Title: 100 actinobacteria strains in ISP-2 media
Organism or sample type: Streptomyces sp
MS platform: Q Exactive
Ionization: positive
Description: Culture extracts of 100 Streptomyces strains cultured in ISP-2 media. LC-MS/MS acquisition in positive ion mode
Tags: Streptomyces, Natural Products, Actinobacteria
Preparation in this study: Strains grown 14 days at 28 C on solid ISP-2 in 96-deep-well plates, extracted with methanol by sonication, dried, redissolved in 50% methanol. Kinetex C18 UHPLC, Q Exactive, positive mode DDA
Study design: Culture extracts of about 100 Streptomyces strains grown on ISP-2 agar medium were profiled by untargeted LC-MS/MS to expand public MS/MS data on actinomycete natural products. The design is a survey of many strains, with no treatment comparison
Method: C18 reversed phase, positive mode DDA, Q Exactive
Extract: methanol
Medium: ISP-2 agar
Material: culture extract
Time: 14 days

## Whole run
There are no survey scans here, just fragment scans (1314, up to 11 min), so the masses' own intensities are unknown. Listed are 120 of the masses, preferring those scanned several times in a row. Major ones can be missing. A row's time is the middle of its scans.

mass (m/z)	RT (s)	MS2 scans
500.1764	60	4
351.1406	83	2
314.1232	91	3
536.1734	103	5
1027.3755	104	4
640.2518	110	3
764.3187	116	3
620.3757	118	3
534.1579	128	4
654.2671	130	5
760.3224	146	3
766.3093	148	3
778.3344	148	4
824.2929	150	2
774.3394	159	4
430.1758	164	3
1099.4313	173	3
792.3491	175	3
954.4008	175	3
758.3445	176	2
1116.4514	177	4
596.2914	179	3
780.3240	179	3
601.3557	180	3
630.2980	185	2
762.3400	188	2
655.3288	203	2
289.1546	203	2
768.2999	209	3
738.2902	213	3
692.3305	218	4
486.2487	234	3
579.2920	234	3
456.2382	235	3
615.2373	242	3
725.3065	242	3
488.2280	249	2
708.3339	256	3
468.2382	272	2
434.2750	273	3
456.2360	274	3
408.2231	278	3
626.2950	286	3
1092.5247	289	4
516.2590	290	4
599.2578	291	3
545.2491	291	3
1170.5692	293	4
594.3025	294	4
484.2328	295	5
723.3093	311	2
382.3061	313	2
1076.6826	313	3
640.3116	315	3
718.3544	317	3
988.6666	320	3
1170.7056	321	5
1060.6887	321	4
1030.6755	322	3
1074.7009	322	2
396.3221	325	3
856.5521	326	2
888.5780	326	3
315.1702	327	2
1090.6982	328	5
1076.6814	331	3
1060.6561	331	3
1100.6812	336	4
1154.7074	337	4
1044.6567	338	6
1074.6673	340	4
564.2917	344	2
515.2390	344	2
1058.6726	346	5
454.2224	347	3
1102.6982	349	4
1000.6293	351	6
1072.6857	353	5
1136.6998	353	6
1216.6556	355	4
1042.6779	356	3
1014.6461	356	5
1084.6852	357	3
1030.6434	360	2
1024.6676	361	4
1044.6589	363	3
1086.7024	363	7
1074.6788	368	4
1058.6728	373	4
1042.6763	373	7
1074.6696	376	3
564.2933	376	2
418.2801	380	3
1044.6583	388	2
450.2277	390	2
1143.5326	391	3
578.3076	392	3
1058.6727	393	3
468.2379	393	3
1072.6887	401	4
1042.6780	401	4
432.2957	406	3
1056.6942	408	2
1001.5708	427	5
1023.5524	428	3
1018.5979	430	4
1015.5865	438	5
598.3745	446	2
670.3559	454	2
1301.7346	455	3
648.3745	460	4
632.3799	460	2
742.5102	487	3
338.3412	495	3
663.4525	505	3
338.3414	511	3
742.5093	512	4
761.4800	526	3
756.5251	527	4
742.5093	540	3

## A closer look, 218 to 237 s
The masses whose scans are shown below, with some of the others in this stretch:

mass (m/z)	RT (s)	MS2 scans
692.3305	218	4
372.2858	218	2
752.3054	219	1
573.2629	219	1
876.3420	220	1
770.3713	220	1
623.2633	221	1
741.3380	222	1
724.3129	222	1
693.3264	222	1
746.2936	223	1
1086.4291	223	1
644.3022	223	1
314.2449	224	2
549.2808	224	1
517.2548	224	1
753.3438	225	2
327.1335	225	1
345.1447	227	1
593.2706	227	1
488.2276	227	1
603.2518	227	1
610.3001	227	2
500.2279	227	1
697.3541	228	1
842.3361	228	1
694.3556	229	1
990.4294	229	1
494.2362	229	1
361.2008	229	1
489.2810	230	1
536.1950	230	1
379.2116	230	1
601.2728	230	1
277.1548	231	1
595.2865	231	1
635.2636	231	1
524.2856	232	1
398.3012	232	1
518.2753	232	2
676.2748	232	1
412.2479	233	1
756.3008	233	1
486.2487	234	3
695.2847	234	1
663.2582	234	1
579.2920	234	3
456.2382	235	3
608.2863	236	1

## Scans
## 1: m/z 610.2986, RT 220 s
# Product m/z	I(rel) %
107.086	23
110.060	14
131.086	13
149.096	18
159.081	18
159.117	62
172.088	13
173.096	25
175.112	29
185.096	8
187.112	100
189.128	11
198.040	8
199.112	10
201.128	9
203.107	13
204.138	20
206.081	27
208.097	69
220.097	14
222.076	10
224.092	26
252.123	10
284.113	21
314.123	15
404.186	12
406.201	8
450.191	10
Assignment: Fragments with one fitting formula: 159.117 C12H15+, 149.096 C10H13O+, 131.086 C10H11+, 110.060 C6H8NO+, 107.086 C8H11+.

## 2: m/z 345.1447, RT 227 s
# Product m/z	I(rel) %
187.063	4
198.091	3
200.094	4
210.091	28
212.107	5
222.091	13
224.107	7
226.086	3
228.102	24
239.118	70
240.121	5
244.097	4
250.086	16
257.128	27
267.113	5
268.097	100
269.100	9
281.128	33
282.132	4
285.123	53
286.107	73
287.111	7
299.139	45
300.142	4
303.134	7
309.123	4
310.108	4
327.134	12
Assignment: Likely formula C18H20N2O5 ([M+H]+, ion C18H21N2O5+).
Fragment ions: 210.091 C14H12NO+ | 212.107 C14H14NO+ | 222.091 C15H12NO+ | 224.107 C15H14NO+ | 228.102 C14H14NO2+ | 239.118 C15H15N2O+ | 250.086 C16H12NO2+ | 257.128 C15H17N2O2+ loss of C3H4O3 | 267.113 C16H15N2O2+ loss of C2H6O3 | 268.097 C16H14NO3+ loss of C2H7NO2 | 281.128 C17H17N2O2+ loss of CH2O2 + H2O | 285.123 C16H17N2O3+ loss of C2H4O2 | 286.107 C16H16NO4+ loss of C2H5NO | 299.139 C17H19N2O3+ loss of CH2O2 | 303.134 C16H19N2O4+ loss of C2H2O | 309.123 C18H17N2O3+ loss of 2 H2O | 310.108 C18H16NO4+ loss of H2O + NH3 | 327.134 C18H19N2O4+ loss of H2O

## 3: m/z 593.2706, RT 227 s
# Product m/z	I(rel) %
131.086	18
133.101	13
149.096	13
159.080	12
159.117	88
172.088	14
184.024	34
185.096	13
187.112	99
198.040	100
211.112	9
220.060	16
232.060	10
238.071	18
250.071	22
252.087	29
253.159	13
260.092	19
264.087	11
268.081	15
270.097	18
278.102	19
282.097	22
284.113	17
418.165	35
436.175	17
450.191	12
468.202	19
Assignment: Likely formula C29H40N2O11 ([M+H]+, ion C29H41N2O11+).
Fragment ions: 131.086 C10H11+ | 133.101 C10H13+ | 149.096 C10H13O+ | 159.080 C11H11O+ | 159.117 C12H15+ | 172.088 C12H12O+• | 184.024 C7H6NO5+ | 185.096 C13H13O+ | 187.112 C13H15O+ | 198.040 C8H8NO5+ | 211.112 C15H15O+ | 220.060 C11H10NO4+ | 232.060 C12H10NO4+ | 238.071 C11H12NO5+ | 250.071 C12H12NO5+ | 252.087 C12H14NO5+ | 253.159 C18H21O+ | 260.092 C14H14NO4+ | 264.087 C13H14NO5+ | 268.081 C12H14NO6+ | 270.097 C12H16NO6+ | 278.102 C14H16NO5+ | 282.097 C13H16NO6+ | 284.113 C13H18NO6+ | 450.191 C26H28NO6+ | 468.202 C26H30NO7+

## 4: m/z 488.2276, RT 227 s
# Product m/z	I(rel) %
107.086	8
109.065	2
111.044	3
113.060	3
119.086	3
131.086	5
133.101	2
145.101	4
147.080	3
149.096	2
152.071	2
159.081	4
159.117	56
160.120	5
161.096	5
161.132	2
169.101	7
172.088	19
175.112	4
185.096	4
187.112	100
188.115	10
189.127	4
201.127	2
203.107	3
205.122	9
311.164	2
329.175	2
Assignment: Ion formula probably C26H34NO8+.
Fragment ions: 107.086 C8H11+ | 131.086 C10H11+ | 159.117 C12H15+ | 161.096 C11H13O+ | 169.101 C13H13+ | 172.088 C12H12O+• | 175.112 C12H15O+ | 187.112 C13H15O+ | 189.127 C13H17O+ | 205.122 C13H17O2+

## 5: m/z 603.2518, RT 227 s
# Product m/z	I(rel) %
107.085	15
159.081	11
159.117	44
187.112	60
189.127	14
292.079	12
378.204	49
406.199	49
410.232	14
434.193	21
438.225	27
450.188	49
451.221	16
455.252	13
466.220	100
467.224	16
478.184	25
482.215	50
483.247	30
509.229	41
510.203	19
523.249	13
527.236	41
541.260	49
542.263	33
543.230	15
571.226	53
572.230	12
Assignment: Precursor loses CH4O to 571.226, C2H4O2 to 543.230. Fragments with one fitting formula: 159.117 C12H15+, 107.085 C8H11+.

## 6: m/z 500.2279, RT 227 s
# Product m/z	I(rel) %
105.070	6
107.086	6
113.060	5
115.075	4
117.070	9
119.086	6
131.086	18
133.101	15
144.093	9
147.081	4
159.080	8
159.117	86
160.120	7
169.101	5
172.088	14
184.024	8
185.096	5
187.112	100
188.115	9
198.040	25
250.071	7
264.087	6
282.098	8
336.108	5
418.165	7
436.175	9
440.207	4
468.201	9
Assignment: Formula candidates: C27H34NO8+ 0.78. If C27H34NO8+: peaks explained: 468.201 C26H30NO7+, 436.175 C25H26NO6+, 418.165 C25H24NO5+, 336.108 C16H18NO7+, 282.098 C13H16NO6+, 264.087 C13H14NO5+, 250.071 C12H12NO5+, 198.040 C8H8NO5+, 187.112 C13H15O+, 185.096 C13H13O+, 184.024 C7H6NO5+, 169.101 C13H13+, 159.117 C12H15+, 159.080 C11H11O+, 147.081 C10H11O+, 133.101 C10H13+, 131.086 C10H11+, 119.086 C9H11+, 117.070 C9H9+, 115.075 C6H11O2+, 113.060 C6H9O2+, 107.086 C8H11+, 105.070 C8H9+.

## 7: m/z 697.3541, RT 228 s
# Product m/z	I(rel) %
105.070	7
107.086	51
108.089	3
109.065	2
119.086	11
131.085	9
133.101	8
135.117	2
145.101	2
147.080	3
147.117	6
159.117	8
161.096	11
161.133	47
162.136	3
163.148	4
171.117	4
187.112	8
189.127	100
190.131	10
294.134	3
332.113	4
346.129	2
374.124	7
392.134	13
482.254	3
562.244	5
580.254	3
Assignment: Likely formula C34H52N2O13 ([M+H]+, ion C34H53N2O13+).
Fragment ions: 105.070 C8H9+ | 107.086 C8H11+ | 119.086 C9H11+ | 131.085 C10H11+ | 133.101 C10H13+ | 147.117 C11H15+ | 159.117 C12H15+ | 161.096 C11H13O+ | 161.133 C12H17+ | 171.117 C13H15+ | 187.112 C13H15O+ | 189.127 C13H17O+ | 332.113 C17H18NO6+ | 374.124 C19H20NO7+ | 392.134 C19H22NO8+

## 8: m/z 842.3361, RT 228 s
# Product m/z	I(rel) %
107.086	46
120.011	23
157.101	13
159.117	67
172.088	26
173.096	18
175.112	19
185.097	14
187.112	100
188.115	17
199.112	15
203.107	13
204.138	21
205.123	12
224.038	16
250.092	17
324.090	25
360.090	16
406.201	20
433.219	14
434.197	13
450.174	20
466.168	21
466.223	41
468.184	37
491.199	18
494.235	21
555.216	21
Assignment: Fragments with one fitting formula: 159.117 C12H15+, 157.101 C12H13+, 107.086 C8H11+.

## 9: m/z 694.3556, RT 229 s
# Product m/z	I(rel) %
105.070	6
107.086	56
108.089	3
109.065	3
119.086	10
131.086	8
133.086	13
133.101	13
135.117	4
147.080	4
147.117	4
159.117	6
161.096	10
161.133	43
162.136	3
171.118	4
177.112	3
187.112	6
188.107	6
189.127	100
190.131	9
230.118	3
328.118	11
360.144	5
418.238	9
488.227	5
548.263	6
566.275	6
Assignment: Fragments with one fitting formula: 161.133 C12H17+, 159.117 C12H15+, 133.101 C10H13+, 131.086 C10H11+, 119.086 C9H11+, 107.086 C8H11+, 105.070 C8H9+.

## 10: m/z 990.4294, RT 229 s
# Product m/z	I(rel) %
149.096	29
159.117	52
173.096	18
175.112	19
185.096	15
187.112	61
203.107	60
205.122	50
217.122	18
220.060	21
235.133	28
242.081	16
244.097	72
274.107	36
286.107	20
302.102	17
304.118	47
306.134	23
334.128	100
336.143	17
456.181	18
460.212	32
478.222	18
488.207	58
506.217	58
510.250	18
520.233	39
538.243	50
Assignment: Fragments with one fitting formula: 159.117 C12H15+, 149.096 C10H13O+.

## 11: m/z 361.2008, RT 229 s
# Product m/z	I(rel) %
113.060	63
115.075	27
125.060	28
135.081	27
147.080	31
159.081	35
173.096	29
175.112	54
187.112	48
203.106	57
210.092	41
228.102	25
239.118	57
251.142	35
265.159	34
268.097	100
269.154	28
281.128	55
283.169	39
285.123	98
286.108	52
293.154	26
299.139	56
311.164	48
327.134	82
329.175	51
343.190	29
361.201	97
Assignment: Ion formula C21H29O5+; adduct and structure open.
Fragment ions: 113.060 C6H9O2+ | 115.075 C6H11O2+ | 125.060 C7H9O2+ | 135.081 C9H11O+ | 147.080 C10H11O+ | 159.081 C11H11O+ | 173.096 C12H13O+ | 175.112 C12H15O+ | 187.112 C13H15O+ | 203.106 C13H15O2+ | 251.142 C18H19O+ | 265.159 C19H21O+ | 269.154 C18H21O2+ loss of C3H8O3 | 283.169 C19H23O2+ loss of C2H6O3 | 293.154 C20H21O2+ | 311.164 C20H23O3+ | 329.175 C20H25O4+ loss of CH4O | 343.190 C21H27O4+ loss of H2O | 361.201 precursor

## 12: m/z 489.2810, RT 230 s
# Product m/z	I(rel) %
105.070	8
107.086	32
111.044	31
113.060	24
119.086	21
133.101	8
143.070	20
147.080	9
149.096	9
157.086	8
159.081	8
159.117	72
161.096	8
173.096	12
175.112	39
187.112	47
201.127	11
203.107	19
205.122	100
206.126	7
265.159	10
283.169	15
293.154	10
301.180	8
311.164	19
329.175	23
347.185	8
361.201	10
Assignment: Fragments with one fitting formula: 159.117 C12H15+, 157.086 C8H13O3+, 149.096 C10H13O+, 143.070 C7H11O3+, 133.101 C10H13+, 119.086 C9H11+, 107.086 C8H11+, 105.070 C8H9+. Formula candidates: C23H41N2O9+ 0.34.

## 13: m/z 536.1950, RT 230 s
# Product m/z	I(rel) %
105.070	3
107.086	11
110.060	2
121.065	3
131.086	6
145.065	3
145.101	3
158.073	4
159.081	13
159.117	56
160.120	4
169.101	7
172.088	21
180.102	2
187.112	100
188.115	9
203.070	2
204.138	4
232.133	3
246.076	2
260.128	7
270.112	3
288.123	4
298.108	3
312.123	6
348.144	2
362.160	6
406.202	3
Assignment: Fragments with one fitting formula: 169.101 C13H13+, 159.117 C12H15+, 131.086 C10H11+, 107.086 C8H11+.

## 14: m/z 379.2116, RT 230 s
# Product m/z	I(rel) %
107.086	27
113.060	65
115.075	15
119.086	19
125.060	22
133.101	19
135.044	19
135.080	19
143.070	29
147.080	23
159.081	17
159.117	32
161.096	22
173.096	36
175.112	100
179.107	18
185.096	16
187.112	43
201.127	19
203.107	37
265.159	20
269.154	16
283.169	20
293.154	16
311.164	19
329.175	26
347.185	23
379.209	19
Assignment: Ion formula C21H31O6+; adduct and structure open.
Fragment ions: 107.086 C8H11+ | 113.060 C6H9O2+ | 115.075 C6H11O2+ | 119.086 C9H11+ | 125.060 C7H9O2+ | 133.101 C10H13+ | 135.044 C8H7O2+ | 135.080 C9H11O+ | 143.070 C7H11O3+ | 147.080 C10H11O+ | 159.081 C11H11O+ | 159.117 C12H15+ | 161.096 C11H13O+ | 173.096 C12H13O+ | 175.112 C12H15O+ | 179.107 C11H15O2+ | 185.096 C13H13O+ | 187.112 C13H15O+ | 201.127 C14H17O+ | 203.107 C13H15O2+ | 265.159 C19H21O+ | 269.154 C18H21O2+ | 283.169 C19H23O2+ | 293.154 C20H21O2+ | 311.164 C20H23O3+ | 329.175 C20H25O4+ | 347.185 C20H27O5+ loss of CH4O | 379.209 precursor

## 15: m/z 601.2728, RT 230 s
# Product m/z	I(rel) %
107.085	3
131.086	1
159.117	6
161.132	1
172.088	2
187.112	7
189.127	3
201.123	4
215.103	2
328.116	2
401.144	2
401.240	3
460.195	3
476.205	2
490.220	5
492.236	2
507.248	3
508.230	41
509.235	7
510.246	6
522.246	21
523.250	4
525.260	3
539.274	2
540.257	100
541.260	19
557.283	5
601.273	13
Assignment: Likely formula C29H42N2O10 ([M+Na]+, ion C29H42N2NaO10+).
Fragment ions: 159.117 C12H15+ | 187.112 C13H15O+ | 201.123 C9H17N2O3+ | 522.246 C28H37NNaO7+ loss of CH5NO3 | 540.257 C28H39NNaO8+ loss of CH3NO2 | 557.283 C28H42N2NaO8+ loss of CO2 | 601.273 precursor

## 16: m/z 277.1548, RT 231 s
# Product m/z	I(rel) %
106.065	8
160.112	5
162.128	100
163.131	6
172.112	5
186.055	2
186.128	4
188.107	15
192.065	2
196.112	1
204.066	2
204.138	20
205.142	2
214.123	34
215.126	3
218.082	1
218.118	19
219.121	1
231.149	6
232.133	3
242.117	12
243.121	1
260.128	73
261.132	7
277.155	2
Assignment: Likely formula C15H20N2O3 ([M+H]+, ion C15H21N2O3+).
Fragment ions: 106.065 C7H8N+ | 160.112 C11H14N+ | 162.128 C11H16N+ | 172.112 C12H14N+ | 188.107 C12H14NO+ loss of C3H7NO2 | 204.138 C13H18NO+ loss of C2H3NO2 | 214.123 C14H16NO+ loss of CH5NO2 | 218.118 C13H16NO2+ loss of C2H5NO | 231.149 C14H19N2O+ loss of CH2O2 | 242.117 C15H16NO2+ loss of H2O + NH3 | 260.128 C15H18NO3+ loss of NH3 | 277.155 precursor

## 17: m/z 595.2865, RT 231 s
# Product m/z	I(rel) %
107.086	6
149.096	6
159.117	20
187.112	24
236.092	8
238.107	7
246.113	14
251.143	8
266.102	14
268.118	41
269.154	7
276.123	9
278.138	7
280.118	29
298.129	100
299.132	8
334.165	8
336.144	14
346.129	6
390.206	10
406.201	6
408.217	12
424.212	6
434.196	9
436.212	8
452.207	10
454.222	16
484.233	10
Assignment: Likely formula C29H42N2O11 ([M+H]+, ion C29H43N2O11+).
Fragment ions: 107.086 C8H11+ | 149.096 C10H13O+ | 159.117 C12H15+ | 187.112 C13H15O+ | 236.092 C12H14NO4+ | 238.107 C12H16NO4+ | 246.113 C14H16NO3+ | 251.143 C18H19O+ | 266.102 C13H16NO5+ | 268.118 C13H18NO5+ | 269.154 C18H21O2+ | 276.123 C15H18NO4+ | 278.138 C15H20NO4+ | 280.118 C14H18NO5+ | 298.129 C14H20NO6+ | 334.165 C18H24NO5+ | 336.144 C17H22NO6+ | 346.129 C18H20NO6+ | 434.196 C26H28NO5+ | 436.212 C26H30NO5+ | 452.207 C26H30NO6+ | 454.222 C26H32NO6+ | 484.233 C27H34NO7+

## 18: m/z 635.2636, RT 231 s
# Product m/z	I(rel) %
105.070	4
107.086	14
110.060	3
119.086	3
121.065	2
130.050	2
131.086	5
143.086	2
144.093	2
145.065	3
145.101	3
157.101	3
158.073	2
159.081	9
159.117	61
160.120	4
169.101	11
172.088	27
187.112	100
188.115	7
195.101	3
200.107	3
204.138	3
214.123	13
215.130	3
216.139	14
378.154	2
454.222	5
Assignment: Fragments with one fitting formula: 169.101 C13H13+, 159.117 C12H15+, 107.086 C8H11+. Formula candidates: C31H43N2O10S+ 0.09.

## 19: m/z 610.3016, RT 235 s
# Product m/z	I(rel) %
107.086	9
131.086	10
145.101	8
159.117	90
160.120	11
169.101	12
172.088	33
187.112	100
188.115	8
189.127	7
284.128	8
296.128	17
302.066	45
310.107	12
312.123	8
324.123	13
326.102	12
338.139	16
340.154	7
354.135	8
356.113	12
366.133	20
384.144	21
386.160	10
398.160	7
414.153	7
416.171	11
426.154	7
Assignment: Fragments with one fitting formula: 169.101 C13H13+, 159.117 C12H15+, 145.101 C11H13+, 131.086 C10H11+, 107.086 C8H11+. Formula candidates: C34H44NO9+ 0.34.

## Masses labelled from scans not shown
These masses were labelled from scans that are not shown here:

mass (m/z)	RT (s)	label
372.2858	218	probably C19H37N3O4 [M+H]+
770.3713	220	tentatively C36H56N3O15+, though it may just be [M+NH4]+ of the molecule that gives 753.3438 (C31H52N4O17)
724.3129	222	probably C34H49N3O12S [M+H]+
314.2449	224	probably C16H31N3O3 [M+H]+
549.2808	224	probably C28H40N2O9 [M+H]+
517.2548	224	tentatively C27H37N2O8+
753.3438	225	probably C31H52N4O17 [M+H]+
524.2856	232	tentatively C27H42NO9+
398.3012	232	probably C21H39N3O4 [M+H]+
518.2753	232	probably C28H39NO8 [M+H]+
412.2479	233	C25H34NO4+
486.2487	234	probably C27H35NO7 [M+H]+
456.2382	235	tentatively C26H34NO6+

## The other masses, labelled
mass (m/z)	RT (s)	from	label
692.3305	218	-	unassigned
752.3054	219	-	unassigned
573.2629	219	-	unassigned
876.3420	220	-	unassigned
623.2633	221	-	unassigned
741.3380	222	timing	probably [M+NH4]+ of the molecule that gives 724.3129 (C34H49N3O12S)
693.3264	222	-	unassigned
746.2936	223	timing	probably [M+Na]+ of the molecule that gives 724.3129 (C34H49N3O12S)
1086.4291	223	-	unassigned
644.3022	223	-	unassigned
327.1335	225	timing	probably [M+H-H2O]+ of the molecule that gives 345.1447 (C18H20N2O5)
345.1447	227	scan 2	probably C18H20N2O5 [M+H]+
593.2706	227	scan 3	probably C29H40N2O11 [M+H]+
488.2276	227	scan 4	tentatively C26H34NO8+
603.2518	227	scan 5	unassigned
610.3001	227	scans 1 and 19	unassigned
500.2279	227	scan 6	unassigned
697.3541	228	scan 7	probably C34H52N2O13 [M+H]+
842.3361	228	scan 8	unassigned
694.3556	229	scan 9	unassigned
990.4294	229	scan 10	unassigned
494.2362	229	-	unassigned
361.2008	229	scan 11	C21H29O5+
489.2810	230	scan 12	unassigned
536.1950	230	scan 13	unassigned
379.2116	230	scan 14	C21H31O6+
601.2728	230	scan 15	probably C29H42N2O10 [M+Na]+
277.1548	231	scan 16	probably C15H20N2O3 [M+H]+
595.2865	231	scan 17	probably C29H42N2O11 [M+H]+
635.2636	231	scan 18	unassigned
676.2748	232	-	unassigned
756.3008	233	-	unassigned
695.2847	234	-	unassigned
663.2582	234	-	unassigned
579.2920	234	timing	probably [M+H]+ of the molecule that gives 601.2728 (C29H42N2O10)
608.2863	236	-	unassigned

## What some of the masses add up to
- At 222 s, 3 masses probably come from one molecule, C34H49N3O12S: 724.3129 [M+H]+, 746.2936 [M+Na]+ and 741.3380 [M+NH4]+.
- At 227 s, 2 masses probably come from one molecule, C18H20N2O5: 345.1447 [M+H]+ and 327.1335 [M+H-H2O]+.
- At 230 s, 2 masses probably come from one molecule, C29H42N2O10: 601.2728 [M+Na]+ and 579.2920 [M+H]+.